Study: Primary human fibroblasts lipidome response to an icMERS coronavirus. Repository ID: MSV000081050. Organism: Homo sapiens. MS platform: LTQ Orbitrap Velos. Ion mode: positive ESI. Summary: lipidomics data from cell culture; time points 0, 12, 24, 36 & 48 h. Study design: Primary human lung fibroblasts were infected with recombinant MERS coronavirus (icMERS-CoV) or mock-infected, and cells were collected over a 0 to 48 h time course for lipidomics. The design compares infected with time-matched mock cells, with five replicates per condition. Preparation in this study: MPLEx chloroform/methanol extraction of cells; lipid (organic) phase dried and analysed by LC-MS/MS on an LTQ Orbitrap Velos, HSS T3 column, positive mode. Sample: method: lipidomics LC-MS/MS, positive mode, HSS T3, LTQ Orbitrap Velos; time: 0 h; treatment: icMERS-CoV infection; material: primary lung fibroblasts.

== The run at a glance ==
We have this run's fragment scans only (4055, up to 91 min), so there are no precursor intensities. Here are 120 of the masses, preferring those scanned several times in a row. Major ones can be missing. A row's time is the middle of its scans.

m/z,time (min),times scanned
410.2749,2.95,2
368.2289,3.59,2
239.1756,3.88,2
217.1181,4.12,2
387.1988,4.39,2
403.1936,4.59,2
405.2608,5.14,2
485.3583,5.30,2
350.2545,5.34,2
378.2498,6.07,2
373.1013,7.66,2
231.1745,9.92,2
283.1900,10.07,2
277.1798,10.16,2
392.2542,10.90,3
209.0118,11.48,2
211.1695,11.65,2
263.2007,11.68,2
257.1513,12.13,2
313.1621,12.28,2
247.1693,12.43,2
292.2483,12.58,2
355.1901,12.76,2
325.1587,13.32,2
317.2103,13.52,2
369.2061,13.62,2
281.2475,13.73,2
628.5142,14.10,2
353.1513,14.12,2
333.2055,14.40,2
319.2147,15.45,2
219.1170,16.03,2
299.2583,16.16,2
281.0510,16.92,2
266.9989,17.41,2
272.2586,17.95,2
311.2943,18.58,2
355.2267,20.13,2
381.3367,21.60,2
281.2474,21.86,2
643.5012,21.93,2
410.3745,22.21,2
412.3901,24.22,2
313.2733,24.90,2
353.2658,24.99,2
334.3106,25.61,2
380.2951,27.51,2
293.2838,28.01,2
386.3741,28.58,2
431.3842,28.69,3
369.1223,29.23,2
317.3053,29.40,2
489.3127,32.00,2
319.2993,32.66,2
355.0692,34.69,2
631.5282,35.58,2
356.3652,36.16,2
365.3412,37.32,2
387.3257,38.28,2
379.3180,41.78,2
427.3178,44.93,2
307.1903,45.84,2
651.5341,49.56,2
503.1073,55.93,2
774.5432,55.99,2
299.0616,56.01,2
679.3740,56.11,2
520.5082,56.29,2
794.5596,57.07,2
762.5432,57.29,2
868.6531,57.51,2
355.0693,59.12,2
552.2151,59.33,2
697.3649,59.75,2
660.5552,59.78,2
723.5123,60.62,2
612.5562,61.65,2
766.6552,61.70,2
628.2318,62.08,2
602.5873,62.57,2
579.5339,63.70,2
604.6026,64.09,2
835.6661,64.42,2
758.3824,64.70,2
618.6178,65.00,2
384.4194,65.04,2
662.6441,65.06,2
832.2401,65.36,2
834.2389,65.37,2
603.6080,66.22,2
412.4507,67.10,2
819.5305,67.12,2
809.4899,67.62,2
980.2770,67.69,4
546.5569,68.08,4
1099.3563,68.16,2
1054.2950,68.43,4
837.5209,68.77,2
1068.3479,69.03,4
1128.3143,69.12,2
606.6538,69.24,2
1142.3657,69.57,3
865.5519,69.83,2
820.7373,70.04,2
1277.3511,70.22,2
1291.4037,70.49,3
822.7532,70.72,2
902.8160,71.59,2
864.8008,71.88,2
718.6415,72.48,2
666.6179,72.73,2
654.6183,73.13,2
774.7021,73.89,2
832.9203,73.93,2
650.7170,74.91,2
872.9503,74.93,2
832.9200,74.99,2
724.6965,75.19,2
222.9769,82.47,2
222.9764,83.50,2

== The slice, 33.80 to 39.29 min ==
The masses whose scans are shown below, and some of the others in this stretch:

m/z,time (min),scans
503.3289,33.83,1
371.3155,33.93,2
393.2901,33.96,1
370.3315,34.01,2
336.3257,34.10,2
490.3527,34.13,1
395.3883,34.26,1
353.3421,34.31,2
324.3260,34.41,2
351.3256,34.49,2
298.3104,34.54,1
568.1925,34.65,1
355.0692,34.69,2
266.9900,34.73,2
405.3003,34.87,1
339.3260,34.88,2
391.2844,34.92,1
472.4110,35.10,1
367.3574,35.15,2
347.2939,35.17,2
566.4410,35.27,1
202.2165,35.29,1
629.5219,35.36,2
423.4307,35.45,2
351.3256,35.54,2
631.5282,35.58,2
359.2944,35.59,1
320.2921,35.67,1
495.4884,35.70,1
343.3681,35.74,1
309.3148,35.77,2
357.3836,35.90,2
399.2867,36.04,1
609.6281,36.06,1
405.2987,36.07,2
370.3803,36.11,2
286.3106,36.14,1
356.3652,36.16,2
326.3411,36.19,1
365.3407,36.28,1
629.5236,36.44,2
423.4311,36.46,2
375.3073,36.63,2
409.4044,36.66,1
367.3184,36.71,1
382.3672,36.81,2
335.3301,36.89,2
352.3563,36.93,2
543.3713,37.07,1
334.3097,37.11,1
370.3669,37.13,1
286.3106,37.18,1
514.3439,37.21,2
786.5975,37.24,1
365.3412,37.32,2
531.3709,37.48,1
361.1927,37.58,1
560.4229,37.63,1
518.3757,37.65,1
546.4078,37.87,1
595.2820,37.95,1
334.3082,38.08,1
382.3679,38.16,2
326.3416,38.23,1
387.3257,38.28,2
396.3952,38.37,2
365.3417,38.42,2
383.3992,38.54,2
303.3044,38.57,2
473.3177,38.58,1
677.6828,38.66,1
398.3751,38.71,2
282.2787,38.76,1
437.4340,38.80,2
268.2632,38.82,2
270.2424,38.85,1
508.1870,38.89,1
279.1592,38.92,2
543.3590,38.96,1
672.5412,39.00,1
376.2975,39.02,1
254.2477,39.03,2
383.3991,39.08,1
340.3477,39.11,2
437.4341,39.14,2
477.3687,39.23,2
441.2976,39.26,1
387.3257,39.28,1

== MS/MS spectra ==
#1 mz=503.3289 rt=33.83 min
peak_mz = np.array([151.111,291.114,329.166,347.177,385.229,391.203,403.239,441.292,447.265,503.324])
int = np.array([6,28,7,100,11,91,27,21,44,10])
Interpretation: Ion C30H48O4P+, likely [M+H]+ of C30H47O4P; structure open. (p = 0.96).
Candidates for C30H47O4P [M+H]+, with the chance of each:
- bis(2,4-ditert-butylphenyl) 2-hydroxyethyl phosphite, CC(C)(C)c1ccc(OP(OCCO)Oc2ccc(C(C)(C)C)cc2C(C)(C)C)c(C(C)(C)C)c1: 24%
- not listed: 76%
Peak formulas, by exact mass:
- 151.111 C10H15O+
- 291.114 C16H20O3P+
- 347.177 C20H28O3P+
- 391.203 C22H32O4P+
- 403.239 C24H36O3P+
- 447.265 C26H40O4P+
- 503.324 C30H48O4P+ (precursor)

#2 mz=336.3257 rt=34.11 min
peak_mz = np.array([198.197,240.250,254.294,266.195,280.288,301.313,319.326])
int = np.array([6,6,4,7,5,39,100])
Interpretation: Ion formula C22H42NO+; adduct and structure open. This scan alone may not settle the call.

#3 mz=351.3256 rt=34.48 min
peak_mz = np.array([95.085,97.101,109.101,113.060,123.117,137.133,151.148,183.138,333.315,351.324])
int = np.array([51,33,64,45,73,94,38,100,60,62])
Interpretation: Ion formula C23H43O2+; adduct and structure open. (p = 0.98).
Peak formulas, by exact mass:
- 95.085 C7H11+
- 97.101 C7H13+
- 109.101 C8H13+
- 113.060 C6H9O2+
- 123.117 C9H15+
- 137.133 C10H17+
- 151.148 C11H19+
- 183.138 C11H19O2+
- 333.315 C23H41O+
- 351.324 C23H43O2+ (precursor)

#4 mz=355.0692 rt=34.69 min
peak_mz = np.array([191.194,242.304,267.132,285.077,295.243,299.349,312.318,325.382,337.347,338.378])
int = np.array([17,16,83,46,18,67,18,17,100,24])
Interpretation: Reads as siloxane background ion. This scan alone may not settle the call. (p = 0.93)

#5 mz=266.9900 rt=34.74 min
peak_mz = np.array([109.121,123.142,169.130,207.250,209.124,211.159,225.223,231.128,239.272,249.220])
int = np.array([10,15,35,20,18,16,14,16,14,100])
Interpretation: Reads as inorganic or metal-containing ion. This scan alone may not settle the call. (p = 0.78)

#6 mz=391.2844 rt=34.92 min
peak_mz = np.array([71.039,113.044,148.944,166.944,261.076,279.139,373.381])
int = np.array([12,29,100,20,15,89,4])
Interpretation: Ion formula probably C24H39O4+. Another ion of the same compound would help confirm this. Much of the strong signal is not assigned to this ion.

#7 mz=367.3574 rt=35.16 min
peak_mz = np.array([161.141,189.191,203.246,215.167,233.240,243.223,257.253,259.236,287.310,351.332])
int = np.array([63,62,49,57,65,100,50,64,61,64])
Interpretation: Ion formula probably C24H47O2+. This scan alone may not settle the call. Much of the strong signal is not assigned to this ion.

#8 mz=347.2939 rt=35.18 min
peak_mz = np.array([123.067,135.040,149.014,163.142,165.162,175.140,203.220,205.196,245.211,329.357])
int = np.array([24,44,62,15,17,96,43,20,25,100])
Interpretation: Ion formula C23H39O2+; adduct and structure open. This scan alone may not settle the call. Much of the strong signal is not assigned to this ion.

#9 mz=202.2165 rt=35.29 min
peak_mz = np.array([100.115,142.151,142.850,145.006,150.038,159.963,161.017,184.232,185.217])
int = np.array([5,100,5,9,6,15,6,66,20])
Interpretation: Ion formula probably C12H28NO+. Much of the strong signal is not assigned to this ion.

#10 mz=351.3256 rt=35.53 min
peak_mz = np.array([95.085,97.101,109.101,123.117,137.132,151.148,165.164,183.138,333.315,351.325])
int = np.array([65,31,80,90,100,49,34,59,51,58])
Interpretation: Ion formula C23H43O2+; adduct and structure open. (p = 0.98).
Peak formulas, by exact mass:
- 95.085 C7H11+
- 97.101 C7H13+
- 109.101 C8H13+
- 123.117 C9H15+
- 137.132 C10H17+
- 151.148 C11H19+
- 165.164 C12H21+
- 183.138 C11H19O2+
- 333.315 C23H41O+
- 351.325 C23H43O2+ (precursor)

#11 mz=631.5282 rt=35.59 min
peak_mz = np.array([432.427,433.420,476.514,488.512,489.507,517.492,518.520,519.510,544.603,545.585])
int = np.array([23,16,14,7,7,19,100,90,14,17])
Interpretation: Reads as inorganic or metal-containing ion. (p = 0.65)

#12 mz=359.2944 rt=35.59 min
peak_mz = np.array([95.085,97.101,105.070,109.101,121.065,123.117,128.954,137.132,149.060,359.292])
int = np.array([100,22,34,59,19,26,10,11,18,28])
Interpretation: Ion formula C24H39O2+; adduct and structure open. (p = 0.99).
Candidates, with the chance of each:
- 1-Phenyloctadecane-1,3-dione, CCCCCCCCCCCCCCCC(=O)CC(=O)c1ccccc1 as [M+H]+: 6%
- [(2R)-2-hydroxy-2-phenylethyl] hexadecanoate, CCCCCCCCCCCCCCCC(=O)OCC(O)c1ccccc1 as [M+H-H2O]+: 4%
- (4-ethenylphenyl) hexadecanoate, C=Cc1ccc(OC(=O)CCCCCCCCCCCCCCC)cc1 as [M+H]+: 3%
- [(Z)-2-phenylethenyl] hexadecanoate, CCCCCCCCCCCCCCCC(=O)OC=Cc1ccccc1 as [M+H]+ (in silico): 3%
- not listed: 84%
Peak formulas, by exact mass:
- 95.085 C7H11+
- 97.101 C7H13+
- 105.070 C8H9+
- 109.101 C8H13+
- 121.065 C8H9O+
- 123.117 C9H15+
- 137.132 C10H17+
- 149.060 C9H9O2+
- 359.292 C24H39O2+ (precursor)

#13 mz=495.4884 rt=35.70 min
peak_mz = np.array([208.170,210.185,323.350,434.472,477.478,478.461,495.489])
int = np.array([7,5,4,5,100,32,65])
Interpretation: Ion C31H63N2O2+, likely [M+H]+ of C31H62N2O2; structure open. (p = 0.92).
Peak formulas, by exact mass:
- 208.170 C13H22NO+
- 210.185 C13H24NO+
- 434.472 C30H60N+
- 477.478 C31H61N2O+
- 478.461 C31H60NO2+
- 495.489 C31H63N2O2+ (precursor)

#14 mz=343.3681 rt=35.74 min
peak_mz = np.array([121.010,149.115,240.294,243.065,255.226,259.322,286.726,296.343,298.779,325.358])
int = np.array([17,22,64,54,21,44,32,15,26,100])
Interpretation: Mass differences fit H2O to 325.358.

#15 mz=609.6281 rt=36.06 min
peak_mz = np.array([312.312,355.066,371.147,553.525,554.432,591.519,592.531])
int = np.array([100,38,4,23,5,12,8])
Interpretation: Reads as siloxane background ion. This scan alone may not settle the call. (p = 0.93)

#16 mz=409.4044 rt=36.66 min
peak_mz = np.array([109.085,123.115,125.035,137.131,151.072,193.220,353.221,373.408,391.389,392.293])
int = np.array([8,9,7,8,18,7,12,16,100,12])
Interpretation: Fragments with one fitting formula: 125.035 C5H5N2O2+.

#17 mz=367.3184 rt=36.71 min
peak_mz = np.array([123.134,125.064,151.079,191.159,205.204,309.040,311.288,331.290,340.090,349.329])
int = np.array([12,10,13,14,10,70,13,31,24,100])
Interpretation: Ion formula probably C21H44NaO3+. Another ion of the same compound would help confirm this. Much of the strong signal is not assigned to this ion.

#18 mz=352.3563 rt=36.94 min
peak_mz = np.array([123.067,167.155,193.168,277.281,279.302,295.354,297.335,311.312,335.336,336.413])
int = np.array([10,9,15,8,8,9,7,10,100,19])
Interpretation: No annotation.

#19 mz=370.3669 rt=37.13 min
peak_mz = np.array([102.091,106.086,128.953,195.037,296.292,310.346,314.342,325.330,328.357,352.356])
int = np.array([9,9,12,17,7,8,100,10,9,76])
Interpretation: Ion C23H48NO2+, likely [M+H]+ of C23H47NO2; structure open. (p = 0.71).
Peak formulas, by exact mass:
- 102.091 C5H12NO+
- 106.086 C4H12NO2+
- 310.346 C21H44N+
- 314.342 C20H44NO+
- 328.357 C21H46NO+
- 352.356 C23H46NO+

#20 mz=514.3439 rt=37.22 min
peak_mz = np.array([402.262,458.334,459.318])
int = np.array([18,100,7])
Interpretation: Ion formula probably C31H49NO3P+. Another ion of the same compound would help confirm this.

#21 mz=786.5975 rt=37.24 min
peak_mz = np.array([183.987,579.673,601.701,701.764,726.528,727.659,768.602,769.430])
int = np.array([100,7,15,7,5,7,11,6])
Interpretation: Ion formula probably C44H85NO8P+. This scan alone may not settle the call.

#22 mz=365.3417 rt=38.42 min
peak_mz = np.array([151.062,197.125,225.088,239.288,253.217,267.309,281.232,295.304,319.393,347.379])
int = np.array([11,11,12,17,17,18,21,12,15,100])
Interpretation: Ion formula C24H45O2+; adduct and structure open. This scan alone may not settle the call. Much of the strong signal is not assigned to this ion.

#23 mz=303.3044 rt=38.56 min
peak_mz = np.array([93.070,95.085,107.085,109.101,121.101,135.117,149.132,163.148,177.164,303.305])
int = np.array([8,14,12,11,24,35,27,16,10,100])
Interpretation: Ion formula C22H39+; adduct and structure open. (p = 1.00).
Peak formulas, by exact mass:
- 93.070 C7H9+
- 95.085 C7H11+
- 107.085 C8H11+
- 109.101 C8H13+
- 121.101 C9H13+
- 135.117 C10H15+
- 149.132 C11H17+
- 163.148 C12H19+
- 177.164 C13H21+
- 303.305 C22H39+ (precursor)

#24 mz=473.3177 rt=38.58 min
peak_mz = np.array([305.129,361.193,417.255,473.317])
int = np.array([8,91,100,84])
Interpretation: Ion C29H46O3P+, likely [M+H]+ of C29H45O3P; structure open. (p = 0.70).
Peak formulas, by exact mass:
- 305.129 C17H22O3P+
- 361.193 C21H30O3P+
- 417.255 C25H38O3P+
- 473.317 C29H46O3P+ (precursor)

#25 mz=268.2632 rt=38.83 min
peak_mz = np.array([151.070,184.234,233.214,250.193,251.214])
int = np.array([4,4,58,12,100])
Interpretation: Ion formula C17H34NO+; adduct and structure open. This scan alone may not settle the call. Much of the strong signal is not assigned to this ion.

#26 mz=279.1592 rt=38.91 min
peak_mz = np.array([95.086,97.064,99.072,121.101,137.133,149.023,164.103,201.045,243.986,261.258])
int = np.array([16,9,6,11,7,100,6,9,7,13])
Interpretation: Ion C16H23O4+, likely [M+H]+ of C16H22O4; structure open. (p = 0.88). Class: Benzene and substituted derivatives.
Candidates for C16H22O4 [M+H]+, with the chance of each:
- Dibutyl phthalate, CCCCOC(=O)c1ccccc1C(=O)OCCCC: 19%
- Octyl hydrogen phthalate, CCCCCCCCOC(=O)c1ccccc1C(=O)O: 3%
- Diisobutyl phthalate, CC(C)COC(=O)c1ccccc1C(=O)OCC(C)C: 3%
- not listed: 75%
Peak formulas, by exact mass:
- 95.086 C7H11+
- 97.064 C6H9O+
- 121.101 C9H13+
- 137.133 C10H17+
- 149.023 C8H5O3+

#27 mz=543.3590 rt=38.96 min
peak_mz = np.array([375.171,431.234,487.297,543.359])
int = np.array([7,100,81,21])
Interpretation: Ion C33H52O4P+, likely [M+H]+ of C33H51O4P; structure open. (p = 0.91).
Peak formulas, by exact mass:
- 375.171 C21H28O4P+
- 431.234 C25H36O4P+
- 487.297 C29H44O4P+
- 543.359 C33H52O4P+ (precursor)

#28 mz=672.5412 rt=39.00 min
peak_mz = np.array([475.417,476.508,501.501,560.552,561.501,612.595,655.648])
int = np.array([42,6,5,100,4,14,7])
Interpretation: Reads as inorganic or metal-containing ion. (p = 0.65)

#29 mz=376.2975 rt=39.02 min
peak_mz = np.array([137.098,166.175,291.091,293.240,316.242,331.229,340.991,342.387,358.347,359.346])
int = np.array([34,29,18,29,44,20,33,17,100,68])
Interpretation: Ion formula probably C22H43KNO+. Another ion of the same compound would help confirm this.

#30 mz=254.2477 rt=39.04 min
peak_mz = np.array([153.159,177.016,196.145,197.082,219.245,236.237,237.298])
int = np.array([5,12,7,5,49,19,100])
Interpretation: Ion formula probably C16H32NO+. Much of the strong signal is not assigned to this ion.

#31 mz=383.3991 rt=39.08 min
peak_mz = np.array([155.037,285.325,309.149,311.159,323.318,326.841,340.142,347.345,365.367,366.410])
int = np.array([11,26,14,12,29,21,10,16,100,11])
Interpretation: Unassigned.

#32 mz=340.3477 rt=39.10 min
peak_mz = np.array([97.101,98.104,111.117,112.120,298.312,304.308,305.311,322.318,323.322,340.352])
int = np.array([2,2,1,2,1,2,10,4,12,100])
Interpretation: Mass differences fit NH3 to 323.322, H2O + NH3 to 305.311. Fragments with one fitting formula: 111.117 C8H15+, 97.101 C7H13+.

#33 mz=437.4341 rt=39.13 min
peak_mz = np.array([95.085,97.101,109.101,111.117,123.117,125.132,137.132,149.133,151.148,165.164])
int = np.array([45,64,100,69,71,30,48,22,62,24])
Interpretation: Ion C29H57O2+, likely [M+H]+ of C29H56O2; structure open. (p = 0.86).
Peak formulas, by exact mass:
- 95.085 C7H11+
- 97.101 C7H13+
- 109.101 C8H13+
- 111.117 C8H15+
- 123.117 C9H15+
- 125.132 C9H17+
- 137.132 C10H17+
- 149.133 C11H17+
- 151.148 C11H19+
- 165.164 C12H21+

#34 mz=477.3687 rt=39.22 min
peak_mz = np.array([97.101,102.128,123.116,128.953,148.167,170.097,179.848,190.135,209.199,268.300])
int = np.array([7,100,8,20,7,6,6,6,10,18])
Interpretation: Ion formula probably C28H49N2O4+. Another ion of the same compound would help confirm this. (p = 0.74).
Peak formulas, by exact mass:
- 97.101 C7H13+
- 102.128 C6H16N+
- 170.097 C12H12N+
- 268.300 C18H38N+

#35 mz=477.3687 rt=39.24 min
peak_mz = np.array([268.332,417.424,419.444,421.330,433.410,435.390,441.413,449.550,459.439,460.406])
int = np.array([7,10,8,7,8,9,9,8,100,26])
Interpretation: Ion formula probably C28H49N2O4+. Another ion of the same compound would help confirm this. Much of the strong signal is not assigned to this ion.

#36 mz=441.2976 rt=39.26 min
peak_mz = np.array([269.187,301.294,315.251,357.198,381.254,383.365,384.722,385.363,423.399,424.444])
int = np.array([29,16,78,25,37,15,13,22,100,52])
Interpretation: Ion formula C26H42NaO4+; adduct and structure open. Another ion of the same compound would help confirm this.

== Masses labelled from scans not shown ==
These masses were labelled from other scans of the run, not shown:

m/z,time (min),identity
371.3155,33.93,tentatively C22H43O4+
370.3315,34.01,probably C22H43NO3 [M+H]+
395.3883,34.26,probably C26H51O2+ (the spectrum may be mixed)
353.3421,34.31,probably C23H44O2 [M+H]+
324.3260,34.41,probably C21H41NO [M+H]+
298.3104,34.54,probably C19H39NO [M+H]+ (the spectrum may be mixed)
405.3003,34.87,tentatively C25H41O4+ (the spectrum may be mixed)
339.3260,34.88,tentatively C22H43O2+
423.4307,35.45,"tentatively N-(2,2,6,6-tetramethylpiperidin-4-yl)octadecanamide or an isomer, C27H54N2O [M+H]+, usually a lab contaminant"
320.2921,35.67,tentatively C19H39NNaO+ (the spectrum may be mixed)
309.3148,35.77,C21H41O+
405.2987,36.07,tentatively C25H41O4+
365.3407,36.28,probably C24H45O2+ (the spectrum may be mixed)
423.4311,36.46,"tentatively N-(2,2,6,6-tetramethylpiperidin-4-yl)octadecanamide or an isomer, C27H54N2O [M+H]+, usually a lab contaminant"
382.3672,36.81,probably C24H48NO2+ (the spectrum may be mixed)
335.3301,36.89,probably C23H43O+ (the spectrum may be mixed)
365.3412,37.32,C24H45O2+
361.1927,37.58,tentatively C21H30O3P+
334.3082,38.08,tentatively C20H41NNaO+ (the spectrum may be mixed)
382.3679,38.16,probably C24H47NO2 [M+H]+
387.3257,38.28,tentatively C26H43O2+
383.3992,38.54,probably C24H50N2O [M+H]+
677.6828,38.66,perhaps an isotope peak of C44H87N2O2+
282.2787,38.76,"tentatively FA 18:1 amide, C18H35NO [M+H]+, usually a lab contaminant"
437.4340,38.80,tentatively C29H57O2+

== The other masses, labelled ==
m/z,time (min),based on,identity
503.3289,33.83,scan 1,probably C30H47O4P [M+H]+
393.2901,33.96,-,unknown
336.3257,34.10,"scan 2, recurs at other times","probably C22H42NO+ (perhaps background, or a peak's tail)"
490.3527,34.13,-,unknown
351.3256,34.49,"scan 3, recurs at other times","C23H43O2+ (perhaps background, or a peak's tail)"
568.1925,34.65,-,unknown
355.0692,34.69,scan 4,probably a siloxane background ion
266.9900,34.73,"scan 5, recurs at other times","probably an inorganic or metal-containing ion (perhaps background, or a peak's tail)"
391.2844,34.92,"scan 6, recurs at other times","tentatively C24H39O4+ (the spectrum may be mixed) (perhaps background, or a peak's tail)"
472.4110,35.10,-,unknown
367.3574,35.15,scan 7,tentatively C24H47O2+ (the spectrum may be mixed)
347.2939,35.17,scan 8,probably C23H39O2+ (the spectrum may be mixed)
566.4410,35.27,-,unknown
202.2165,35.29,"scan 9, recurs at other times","tentatively C12H28NO+ (the spectrum may be mixed) (perhaps background, or a peak's tail)"
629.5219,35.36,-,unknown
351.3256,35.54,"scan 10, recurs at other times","C23H43O2+ (perhaps background, or a peak's tail)"
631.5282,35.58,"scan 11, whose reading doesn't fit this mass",unknown
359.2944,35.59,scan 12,C24H39O2+
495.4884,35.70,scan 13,probably C31H62N2O2 [M+H]+
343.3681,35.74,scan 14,unknown
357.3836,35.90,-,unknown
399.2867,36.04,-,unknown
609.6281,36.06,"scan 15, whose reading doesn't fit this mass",unknown
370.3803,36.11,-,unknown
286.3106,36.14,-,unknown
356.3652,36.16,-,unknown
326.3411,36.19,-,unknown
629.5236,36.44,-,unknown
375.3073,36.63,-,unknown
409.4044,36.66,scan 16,unknown
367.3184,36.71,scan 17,tentatively C21H44NaO3+ (the spectrum may be mixed)
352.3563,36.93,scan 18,unknown
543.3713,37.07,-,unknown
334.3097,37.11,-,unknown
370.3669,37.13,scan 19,probably C23H47NO2 [M+H]+
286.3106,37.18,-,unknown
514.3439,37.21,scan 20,tentatively C31H49NO3P+
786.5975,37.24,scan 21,tentatively C44H85NO8P+
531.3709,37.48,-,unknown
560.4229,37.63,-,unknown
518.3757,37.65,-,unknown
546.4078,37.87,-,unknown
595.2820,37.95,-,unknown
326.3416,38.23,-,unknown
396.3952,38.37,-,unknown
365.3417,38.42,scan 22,probably C24H45O2+ (the spectrum may be mixed)
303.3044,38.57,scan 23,C22H39+
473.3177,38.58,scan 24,probably C29H45O3P [M+H]+
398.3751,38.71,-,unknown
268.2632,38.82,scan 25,probably C17H34NO+ (the spectrum may be mixed)
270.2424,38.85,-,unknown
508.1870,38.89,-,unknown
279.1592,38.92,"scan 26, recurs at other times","probably C16H22O4 [M+H]+ (perhaps background, or a peak's tail)"
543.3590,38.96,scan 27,probably C33H51O4P [M+H]+
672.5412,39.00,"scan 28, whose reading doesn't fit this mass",unknown
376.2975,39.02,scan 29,tentatively C22H43KNO+
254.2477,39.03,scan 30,tentatively C16H32NO+ (the spectrum may be mixed)
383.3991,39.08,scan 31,unknown
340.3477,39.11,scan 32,unknown
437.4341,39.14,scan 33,probably C29H56O2 [M+H]+
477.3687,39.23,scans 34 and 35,tentatively C28H49N2O4+
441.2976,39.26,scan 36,probably C26H42NaO4+
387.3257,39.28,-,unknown